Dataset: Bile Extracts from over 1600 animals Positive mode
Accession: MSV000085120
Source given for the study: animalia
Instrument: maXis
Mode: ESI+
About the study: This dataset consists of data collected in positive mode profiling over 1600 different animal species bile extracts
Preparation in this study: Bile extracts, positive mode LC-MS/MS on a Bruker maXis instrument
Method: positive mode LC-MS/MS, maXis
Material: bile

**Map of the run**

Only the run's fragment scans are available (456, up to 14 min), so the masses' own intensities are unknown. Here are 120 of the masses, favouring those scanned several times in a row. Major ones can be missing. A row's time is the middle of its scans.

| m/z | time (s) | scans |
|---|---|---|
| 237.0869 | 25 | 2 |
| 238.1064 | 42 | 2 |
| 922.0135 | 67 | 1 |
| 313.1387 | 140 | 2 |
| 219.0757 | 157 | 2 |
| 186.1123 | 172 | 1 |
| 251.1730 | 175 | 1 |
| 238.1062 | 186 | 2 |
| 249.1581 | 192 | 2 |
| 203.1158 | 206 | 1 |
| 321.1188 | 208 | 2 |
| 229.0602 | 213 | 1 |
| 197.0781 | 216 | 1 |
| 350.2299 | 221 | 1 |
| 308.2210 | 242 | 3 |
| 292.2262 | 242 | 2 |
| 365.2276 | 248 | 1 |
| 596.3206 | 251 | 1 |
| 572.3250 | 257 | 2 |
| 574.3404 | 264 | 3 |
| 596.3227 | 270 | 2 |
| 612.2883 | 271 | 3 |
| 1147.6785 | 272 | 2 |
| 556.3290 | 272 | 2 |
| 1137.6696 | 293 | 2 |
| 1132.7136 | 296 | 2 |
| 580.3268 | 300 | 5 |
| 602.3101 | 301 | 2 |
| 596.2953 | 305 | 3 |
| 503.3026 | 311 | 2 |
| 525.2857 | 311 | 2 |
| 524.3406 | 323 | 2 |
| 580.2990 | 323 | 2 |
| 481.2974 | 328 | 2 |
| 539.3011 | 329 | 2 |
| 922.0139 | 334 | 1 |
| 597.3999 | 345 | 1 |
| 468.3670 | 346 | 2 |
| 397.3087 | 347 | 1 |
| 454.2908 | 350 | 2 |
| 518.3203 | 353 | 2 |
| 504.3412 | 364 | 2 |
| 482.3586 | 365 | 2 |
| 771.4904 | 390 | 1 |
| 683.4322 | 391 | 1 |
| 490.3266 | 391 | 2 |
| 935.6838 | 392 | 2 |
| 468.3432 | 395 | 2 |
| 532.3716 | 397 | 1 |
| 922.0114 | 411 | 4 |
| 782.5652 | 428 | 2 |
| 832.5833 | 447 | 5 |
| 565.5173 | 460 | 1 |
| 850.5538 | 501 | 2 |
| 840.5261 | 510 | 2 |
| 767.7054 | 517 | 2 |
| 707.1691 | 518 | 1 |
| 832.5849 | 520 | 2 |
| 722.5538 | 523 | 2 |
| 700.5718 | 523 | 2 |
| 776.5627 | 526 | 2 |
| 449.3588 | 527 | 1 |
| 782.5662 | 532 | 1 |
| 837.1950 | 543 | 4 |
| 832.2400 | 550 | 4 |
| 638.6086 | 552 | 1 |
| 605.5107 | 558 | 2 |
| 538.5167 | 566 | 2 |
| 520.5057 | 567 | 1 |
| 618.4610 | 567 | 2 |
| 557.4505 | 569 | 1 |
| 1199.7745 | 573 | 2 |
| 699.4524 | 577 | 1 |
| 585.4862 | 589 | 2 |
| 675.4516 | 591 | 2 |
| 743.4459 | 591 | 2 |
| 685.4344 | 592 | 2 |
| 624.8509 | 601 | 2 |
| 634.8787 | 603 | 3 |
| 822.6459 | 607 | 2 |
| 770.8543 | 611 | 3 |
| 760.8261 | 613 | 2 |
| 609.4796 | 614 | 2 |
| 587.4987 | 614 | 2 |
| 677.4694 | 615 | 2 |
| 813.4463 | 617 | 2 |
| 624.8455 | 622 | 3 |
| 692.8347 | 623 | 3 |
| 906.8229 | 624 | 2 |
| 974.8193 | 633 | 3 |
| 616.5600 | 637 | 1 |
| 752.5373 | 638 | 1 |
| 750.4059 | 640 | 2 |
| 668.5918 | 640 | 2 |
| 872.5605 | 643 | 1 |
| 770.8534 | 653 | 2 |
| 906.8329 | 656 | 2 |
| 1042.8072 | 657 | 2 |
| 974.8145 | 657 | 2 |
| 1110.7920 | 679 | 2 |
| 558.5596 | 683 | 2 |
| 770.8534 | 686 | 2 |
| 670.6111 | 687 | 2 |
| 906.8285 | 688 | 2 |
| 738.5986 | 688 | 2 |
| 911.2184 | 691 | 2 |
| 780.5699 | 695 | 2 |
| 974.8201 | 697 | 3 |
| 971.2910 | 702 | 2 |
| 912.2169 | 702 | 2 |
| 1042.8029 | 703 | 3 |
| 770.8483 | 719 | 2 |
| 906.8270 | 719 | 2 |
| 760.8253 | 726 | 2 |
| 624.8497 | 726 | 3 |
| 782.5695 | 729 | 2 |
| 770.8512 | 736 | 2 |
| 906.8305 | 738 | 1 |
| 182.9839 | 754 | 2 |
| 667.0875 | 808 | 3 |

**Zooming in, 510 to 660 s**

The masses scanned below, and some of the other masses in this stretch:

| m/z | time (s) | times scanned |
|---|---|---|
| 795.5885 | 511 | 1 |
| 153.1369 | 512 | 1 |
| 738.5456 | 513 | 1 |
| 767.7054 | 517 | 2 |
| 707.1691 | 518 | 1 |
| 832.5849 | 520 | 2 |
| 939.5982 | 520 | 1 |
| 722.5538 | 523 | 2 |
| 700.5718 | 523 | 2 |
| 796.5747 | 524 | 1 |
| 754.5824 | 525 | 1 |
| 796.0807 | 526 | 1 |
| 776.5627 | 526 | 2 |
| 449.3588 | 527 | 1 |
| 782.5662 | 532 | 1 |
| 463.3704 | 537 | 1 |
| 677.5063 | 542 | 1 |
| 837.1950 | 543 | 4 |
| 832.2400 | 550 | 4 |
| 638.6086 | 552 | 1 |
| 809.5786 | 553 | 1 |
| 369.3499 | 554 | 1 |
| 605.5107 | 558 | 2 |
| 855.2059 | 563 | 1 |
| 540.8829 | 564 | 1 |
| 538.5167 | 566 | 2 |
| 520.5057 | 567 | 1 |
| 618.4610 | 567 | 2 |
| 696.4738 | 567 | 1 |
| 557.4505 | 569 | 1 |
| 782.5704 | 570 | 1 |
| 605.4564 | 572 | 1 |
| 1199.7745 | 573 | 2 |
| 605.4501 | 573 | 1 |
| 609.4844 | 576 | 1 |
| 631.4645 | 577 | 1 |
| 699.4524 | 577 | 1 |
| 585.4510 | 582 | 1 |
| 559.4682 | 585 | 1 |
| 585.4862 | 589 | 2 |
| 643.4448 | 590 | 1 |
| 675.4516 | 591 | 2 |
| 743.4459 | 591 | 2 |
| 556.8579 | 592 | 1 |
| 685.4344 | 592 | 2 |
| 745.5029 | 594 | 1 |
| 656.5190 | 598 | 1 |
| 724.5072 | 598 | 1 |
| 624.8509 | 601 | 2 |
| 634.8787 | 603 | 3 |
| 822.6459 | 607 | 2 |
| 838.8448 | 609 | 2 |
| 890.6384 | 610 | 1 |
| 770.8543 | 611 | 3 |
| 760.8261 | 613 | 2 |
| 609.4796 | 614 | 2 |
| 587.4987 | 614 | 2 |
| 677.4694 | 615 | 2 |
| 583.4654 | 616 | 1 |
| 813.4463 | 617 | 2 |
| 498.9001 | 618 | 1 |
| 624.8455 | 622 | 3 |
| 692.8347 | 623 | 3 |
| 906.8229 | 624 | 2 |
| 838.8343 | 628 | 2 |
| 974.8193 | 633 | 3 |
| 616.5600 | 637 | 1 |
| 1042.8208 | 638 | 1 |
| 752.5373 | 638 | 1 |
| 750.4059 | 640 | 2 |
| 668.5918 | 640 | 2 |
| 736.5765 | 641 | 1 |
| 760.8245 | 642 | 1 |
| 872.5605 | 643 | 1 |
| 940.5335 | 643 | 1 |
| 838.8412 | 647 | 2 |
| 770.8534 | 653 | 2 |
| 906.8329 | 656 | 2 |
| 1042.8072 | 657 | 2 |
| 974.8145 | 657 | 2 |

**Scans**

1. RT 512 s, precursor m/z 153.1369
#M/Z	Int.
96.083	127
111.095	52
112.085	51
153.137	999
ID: Ion formula probably C9H17N2+. A better scan would help confirm this.

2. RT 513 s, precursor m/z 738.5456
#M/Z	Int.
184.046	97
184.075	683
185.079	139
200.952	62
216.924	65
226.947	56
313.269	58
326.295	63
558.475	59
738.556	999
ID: Probably PC O-34:5, C42H76NO7P, as [M+H]+. A better scan would help confirm this. (p = 0.70).
Peak assignments: 184.075 = C12H10NO+

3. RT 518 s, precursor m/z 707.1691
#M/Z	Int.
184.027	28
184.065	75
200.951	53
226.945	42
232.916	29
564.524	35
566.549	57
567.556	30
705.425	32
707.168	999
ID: Reads as siloxane background ion. A better scan would help confirm this. (p = 0.93)

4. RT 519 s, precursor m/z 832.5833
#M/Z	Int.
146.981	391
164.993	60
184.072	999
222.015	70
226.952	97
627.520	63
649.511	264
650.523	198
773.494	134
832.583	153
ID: Probably PC 40:7, C48H82NO8P, as [M+H]+. (p = 0.84).
Peak assignments: 164.993 = C4H6O5P+; 184.072 = C5H15NO4P+; 832.583 = precursor

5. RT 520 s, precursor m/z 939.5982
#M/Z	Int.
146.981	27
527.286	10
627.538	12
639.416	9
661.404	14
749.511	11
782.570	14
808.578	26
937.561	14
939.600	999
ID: Ion formula probably C51H88O13P+. A better scan would help confirm this.

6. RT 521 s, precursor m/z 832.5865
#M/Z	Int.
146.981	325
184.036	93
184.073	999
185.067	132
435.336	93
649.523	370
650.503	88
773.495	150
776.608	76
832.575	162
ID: Ion C48H83NO8P+, likely [M+H]+ of C48H82NO8P; structure open. (p = 0.84).
Peak assignments: 184.036 = C4H11NO5P+; 832.575 = precursor

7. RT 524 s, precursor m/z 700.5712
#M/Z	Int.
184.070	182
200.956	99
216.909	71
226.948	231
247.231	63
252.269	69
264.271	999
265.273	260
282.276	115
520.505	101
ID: Ion formula C40H78NO8+; adduct and structure open.

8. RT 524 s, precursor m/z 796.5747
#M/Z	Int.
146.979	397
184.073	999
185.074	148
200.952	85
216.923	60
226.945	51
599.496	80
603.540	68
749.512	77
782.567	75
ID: Ion formula probably C45H83NO8P+.
Peak assignments: 184.073 = C5H15NO4P+; 782.567 = C44H81NO8P+ loss of CH2

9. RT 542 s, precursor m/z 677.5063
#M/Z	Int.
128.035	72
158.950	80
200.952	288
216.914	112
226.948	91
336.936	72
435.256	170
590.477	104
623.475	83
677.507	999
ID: Ion formula C37H70N2NaO7+; adduct and structure open. A better scan would help confirm this.

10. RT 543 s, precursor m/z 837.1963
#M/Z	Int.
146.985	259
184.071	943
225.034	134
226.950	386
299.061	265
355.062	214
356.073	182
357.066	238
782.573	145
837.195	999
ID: Reads as siloxane background ion. A better scan would help confirm this. (p = 0.93)

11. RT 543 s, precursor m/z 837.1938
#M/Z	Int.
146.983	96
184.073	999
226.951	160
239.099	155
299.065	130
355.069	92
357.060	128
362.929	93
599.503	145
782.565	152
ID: Reads as siloxane background ion. A better scan would help confirm this. (p = 0.92)

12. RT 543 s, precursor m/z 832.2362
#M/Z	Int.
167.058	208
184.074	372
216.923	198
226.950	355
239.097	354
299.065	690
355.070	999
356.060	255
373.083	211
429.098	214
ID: Reads as siloxane background ion. A better scan would help confirm this. (p = 0.93)

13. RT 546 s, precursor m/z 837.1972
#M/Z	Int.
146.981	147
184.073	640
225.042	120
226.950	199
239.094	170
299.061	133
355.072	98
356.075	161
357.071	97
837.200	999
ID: Reads as siloxane background ion. A better scan would help confirm this. (p = 0.93)

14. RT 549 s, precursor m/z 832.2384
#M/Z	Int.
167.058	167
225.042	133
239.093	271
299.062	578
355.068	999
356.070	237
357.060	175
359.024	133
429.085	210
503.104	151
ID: Reads as siloxane background ion. (p = 0.95)

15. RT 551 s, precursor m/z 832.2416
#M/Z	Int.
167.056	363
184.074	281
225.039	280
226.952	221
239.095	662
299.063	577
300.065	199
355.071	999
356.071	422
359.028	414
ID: Reads as siloxane background ion. (p = 0.95)

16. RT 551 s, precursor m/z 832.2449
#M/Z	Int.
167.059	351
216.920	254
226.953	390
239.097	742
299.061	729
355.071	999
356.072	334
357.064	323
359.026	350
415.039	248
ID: Reads as siloxane background ion. A better scan would help confirm this. (p = 0.90)

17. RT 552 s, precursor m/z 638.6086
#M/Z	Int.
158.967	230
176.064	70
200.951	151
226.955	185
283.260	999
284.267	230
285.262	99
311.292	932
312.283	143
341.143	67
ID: Ion formula probably C40H80NO4+. (p = 0.88).
Peak assignments: 283.260 = C18H35O2+; 311.292 = C20H39O2+

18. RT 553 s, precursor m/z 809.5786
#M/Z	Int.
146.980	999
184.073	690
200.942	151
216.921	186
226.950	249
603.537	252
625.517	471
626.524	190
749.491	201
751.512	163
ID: Ion formula probably C45H82N2O8P+. (p = 0.59).
Peak assignments: 184.073 = C5H15NO4P+

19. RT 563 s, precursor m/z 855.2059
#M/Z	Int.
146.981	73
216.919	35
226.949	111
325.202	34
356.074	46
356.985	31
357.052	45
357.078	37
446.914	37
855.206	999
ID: Ion formula probably C42H40NaO18+. A better scan would help confirm this.

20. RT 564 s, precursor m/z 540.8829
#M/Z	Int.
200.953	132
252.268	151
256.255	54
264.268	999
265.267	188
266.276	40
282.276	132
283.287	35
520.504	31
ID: Reads as inorganic or metal-containing ion. A better scan would help confirm this. (p = 0.71)

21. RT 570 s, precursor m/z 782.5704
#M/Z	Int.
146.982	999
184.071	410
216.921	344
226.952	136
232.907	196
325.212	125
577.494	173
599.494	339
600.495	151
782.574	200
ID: Tentatively the lipid PC 36:4 (C44H80NO8P, [M+H]+). (p = 0.70).
Peak assignments: 146.982 = C4H4O4P+; 184.071 = C5H15NO4P+; 577.494 = C33H70O5P+; 782.574 = precursor

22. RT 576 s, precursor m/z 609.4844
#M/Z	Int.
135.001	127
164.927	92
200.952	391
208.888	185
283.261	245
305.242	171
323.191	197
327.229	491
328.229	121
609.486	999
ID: Ion formula probably C40H65O4+.

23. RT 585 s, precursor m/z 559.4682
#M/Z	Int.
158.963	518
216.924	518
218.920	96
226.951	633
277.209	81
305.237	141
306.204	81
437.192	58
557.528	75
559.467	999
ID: Ion formula probably C36H63O4+. A better scan would help confirm this. Some main peaks are unassigned, so the spectrum may be mixed.

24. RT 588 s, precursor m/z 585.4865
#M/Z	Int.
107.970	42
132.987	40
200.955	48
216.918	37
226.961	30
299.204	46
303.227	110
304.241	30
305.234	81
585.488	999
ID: Ion formula probably C38H65O4+.

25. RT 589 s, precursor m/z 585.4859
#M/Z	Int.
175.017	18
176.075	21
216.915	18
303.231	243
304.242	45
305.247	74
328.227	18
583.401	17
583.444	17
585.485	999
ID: Ion formula probably C38H65O4+. (p = 0.56).
Peak assignments: 303.231 = C20H31O2+; 305.247 = C20H33O2+; 585.485 = precursor

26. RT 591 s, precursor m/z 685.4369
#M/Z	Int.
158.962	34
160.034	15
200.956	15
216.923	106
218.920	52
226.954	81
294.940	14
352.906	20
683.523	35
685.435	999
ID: Ion formula C42H63NaO4P+; adduct and structure open. Another ion of the same compound would help confirm this.

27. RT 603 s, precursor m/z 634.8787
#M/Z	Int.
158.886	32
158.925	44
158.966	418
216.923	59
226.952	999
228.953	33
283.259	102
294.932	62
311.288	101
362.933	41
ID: Reads as salt cluster ion. (p = 0.80)

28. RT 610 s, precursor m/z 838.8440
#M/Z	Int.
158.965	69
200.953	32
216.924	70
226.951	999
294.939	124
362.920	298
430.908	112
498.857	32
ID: Reads as salt cluster ion. (p = 0.89)

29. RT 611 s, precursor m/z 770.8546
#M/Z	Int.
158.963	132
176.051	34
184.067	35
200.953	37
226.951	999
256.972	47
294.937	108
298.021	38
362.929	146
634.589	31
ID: Reads as salt cluster ion. (p = 0.90)

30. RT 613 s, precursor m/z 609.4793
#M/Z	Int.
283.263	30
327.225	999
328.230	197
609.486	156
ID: Candidate ion formulas, none certain: C40H66O2P+ 0.10.

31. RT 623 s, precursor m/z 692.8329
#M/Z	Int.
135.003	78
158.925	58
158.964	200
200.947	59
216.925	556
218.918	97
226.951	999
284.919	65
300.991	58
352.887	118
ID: Reads as inorganic or metal-containing ion. (p = 0.80)

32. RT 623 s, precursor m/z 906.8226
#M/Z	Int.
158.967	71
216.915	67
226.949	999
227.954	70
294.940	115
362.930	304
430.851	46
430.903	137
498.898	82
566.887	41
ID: Reads as salt cluster ion. A better scan would help confirm this. (p = 0.88)

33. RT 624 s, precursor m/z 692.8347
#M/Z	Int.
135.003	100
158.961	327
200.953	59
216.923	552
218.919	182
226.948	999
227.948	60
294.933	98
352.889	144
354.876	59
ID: Reads as inorganic or metal-containing ion. (p = 0.80)

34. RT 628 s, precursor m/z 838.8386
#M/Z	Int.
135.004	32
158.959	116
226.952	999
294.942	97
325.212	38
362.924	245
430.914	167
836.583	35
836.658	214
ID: Reads as salt cluster ion. (p = 0.89)

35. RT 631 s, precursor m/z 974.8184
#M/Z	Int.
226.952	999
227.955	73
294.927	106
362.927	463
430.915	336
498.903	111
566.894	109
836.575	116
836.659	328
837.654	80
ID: Ion formula probably C63H108NO6+. A better scan would help confirm this. Some main peaks are unassigned, so the spectrum may be mixed.

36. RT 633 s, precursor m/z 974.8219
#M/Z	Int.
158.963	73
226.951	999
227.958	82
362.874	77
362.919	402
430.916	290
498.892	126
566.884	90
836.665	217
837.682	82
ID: Ion formula probably C63H108NO6+. A better scan would help confirm this. Some main peaks are unassigned, so the spectrum may be mixed.

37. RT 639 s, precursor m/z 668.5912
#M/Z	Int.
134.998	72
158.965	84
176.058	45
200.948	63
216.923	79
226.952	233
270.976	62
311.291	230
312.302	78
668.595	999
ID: Ion formula probably C44H78NO3+. A better scan would help confirm this.

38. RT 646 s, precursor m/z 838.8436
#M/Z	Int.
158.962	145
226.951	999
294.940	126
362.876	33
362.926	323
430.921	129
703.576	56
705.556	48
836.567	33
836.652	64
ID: Reads as salt cluster ion. (p = 0.89)

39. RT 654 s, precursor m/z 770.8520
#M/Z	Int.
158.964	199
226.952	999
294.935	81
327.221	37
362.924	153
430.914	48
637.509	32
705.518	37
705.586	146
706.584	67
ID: Reads as salt cluster ion. A better scan would help confirm this. (p = 0.88)

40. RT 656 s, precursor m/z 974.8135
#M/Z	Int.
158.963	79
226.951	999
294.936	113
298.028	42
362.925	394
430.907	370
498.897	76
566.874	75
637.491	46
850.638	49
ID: Reads as salt cluster ion. (p = 0.65)

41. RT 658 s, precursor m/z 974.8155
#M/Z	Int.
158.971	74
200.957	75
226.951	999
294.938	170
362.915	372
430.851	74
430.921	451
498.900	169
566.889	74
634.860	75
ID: Ion formula probably C63H108NO6+. Some main peaks are unassigned, so the spectrum may be mixed.

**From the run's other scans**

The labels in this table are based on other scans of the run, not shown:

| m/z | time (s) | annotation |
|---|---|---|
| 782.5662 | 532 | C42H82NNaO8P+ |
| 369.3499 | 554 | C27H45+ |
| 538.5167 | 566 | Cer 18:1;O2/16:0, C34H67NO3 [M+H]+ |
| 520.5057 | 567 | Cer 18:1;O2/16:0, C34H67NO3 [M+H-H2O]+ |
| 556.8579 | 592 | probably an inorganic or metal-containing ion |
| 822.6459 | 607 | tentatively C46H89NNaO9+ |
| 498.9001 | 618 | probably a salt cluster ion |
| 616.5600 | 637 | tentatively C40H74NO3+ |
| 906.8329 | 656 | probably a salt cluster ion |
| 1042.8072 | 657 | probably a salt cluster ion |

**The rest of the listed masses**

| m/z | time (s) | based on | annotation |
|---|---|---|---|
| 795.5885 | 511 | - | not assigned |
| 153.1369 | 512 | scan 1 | tentatively C9H17N2+ |
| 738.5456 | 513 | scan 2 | likely PC O-34:5, C42H76NO7P [M+H]+ |
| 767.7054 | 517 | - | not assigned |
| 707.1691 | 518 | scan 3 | probably a siloxane background ion |
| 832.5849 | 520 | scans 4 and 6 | likely PC 40:7, C48H82NO8P [M+H]+ |
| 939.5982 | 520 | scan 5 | tentatively C51H88O13P+ |
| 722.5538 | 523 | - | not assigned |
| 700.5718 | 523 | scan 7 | probably C40H78NO8+ |
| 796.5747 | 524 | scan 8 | tentatively C45H83NO8P+ |
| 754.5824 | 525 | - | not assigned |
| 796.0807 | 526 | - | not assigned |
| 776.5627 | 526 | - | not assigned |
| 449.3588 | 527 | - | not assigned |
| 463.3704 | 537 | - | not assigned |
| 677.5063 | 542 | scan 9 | probably C37H70N2NaO7+ |
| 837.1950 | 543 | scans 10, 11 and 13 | probably a siloxane background ion |
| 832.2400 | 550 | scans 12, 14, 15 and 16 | probably a siloxane background ion |
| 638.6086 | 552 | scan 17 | tentatively C40H80NO4+ |
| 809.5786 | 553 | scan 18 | tentatively C45H82N2O8P+ |
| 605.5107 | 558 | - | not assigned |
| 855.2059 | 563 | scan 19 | tentatively C42H40NaO18+ |
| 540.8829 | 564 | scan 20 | probably an inorganic or metal-containing ion |
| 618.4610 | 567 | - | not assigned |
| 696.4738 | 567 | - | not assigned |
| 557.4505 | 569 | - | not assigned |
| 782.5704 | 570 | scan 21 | tentatively PC 36:4, C44H80NO8P [M+H]+ |
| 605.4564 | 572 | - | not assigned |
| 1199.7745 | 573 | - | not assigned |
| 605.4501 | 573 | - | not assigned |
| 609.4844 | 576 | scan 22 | tentatively C40H65O4+ |
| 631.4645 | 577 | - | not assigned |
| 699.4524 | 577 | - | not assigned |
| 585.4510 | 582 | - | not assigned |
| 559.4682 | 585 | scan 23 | tentatively C36H63O4+ (the spectrum may be mixed) |
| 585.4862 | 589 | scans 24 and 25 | tentatively C38H65O4+ |
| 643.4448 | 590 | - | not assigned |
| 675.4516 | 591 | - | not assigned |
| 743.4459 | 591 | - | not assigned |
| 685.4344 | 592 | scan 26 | probably C42H63NaO4P+ |
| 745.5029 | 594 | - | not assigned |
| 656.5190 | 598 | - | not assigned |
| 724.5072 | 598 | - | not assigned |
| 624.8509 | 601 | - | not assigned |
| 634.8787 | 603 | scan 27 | probably a salt cluster ion |
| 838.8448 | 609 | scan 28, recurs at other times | probably a salt cluster ion (perhaps background, or a peak's tail) |
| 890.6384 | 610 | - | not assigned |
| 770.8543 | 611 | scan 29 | probably a salt cluster ion |
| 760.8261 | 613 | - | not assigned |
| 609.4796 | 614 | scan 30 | not assigned |
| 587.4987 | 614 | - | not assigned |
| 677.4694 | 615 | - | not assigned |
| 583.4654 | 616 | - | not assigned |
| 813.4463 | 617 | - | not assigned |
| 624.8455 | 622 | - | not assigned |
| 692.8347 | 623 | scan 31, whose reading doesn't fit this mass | not assigned |
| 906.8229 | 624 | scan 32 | probably a salt cluster ion |
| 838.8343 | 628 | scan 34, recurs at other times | probably a salt cluster ion (perhaps background, or a peak's tail) |
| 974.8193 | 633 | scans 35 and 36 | tentatively C63H108NO6+ (the spectrum may be mixed) |
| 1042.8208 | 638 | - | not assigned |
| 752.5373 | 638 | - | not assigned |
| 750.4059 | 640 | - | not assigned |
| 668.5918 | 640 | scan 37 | tentatively C44H78NO3+ |
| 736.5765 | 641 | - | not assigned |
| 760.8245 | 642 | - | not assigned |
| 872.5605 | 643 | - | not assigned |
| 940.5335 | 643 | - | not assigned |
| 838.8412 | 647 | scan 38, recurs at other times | probably a salt cluster ion (perhaps background, or a peak's tail) |
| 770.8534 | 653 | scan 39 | probably a salt cluster ion |
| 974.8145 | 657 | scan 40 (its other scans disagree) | probably a salt cluster ion |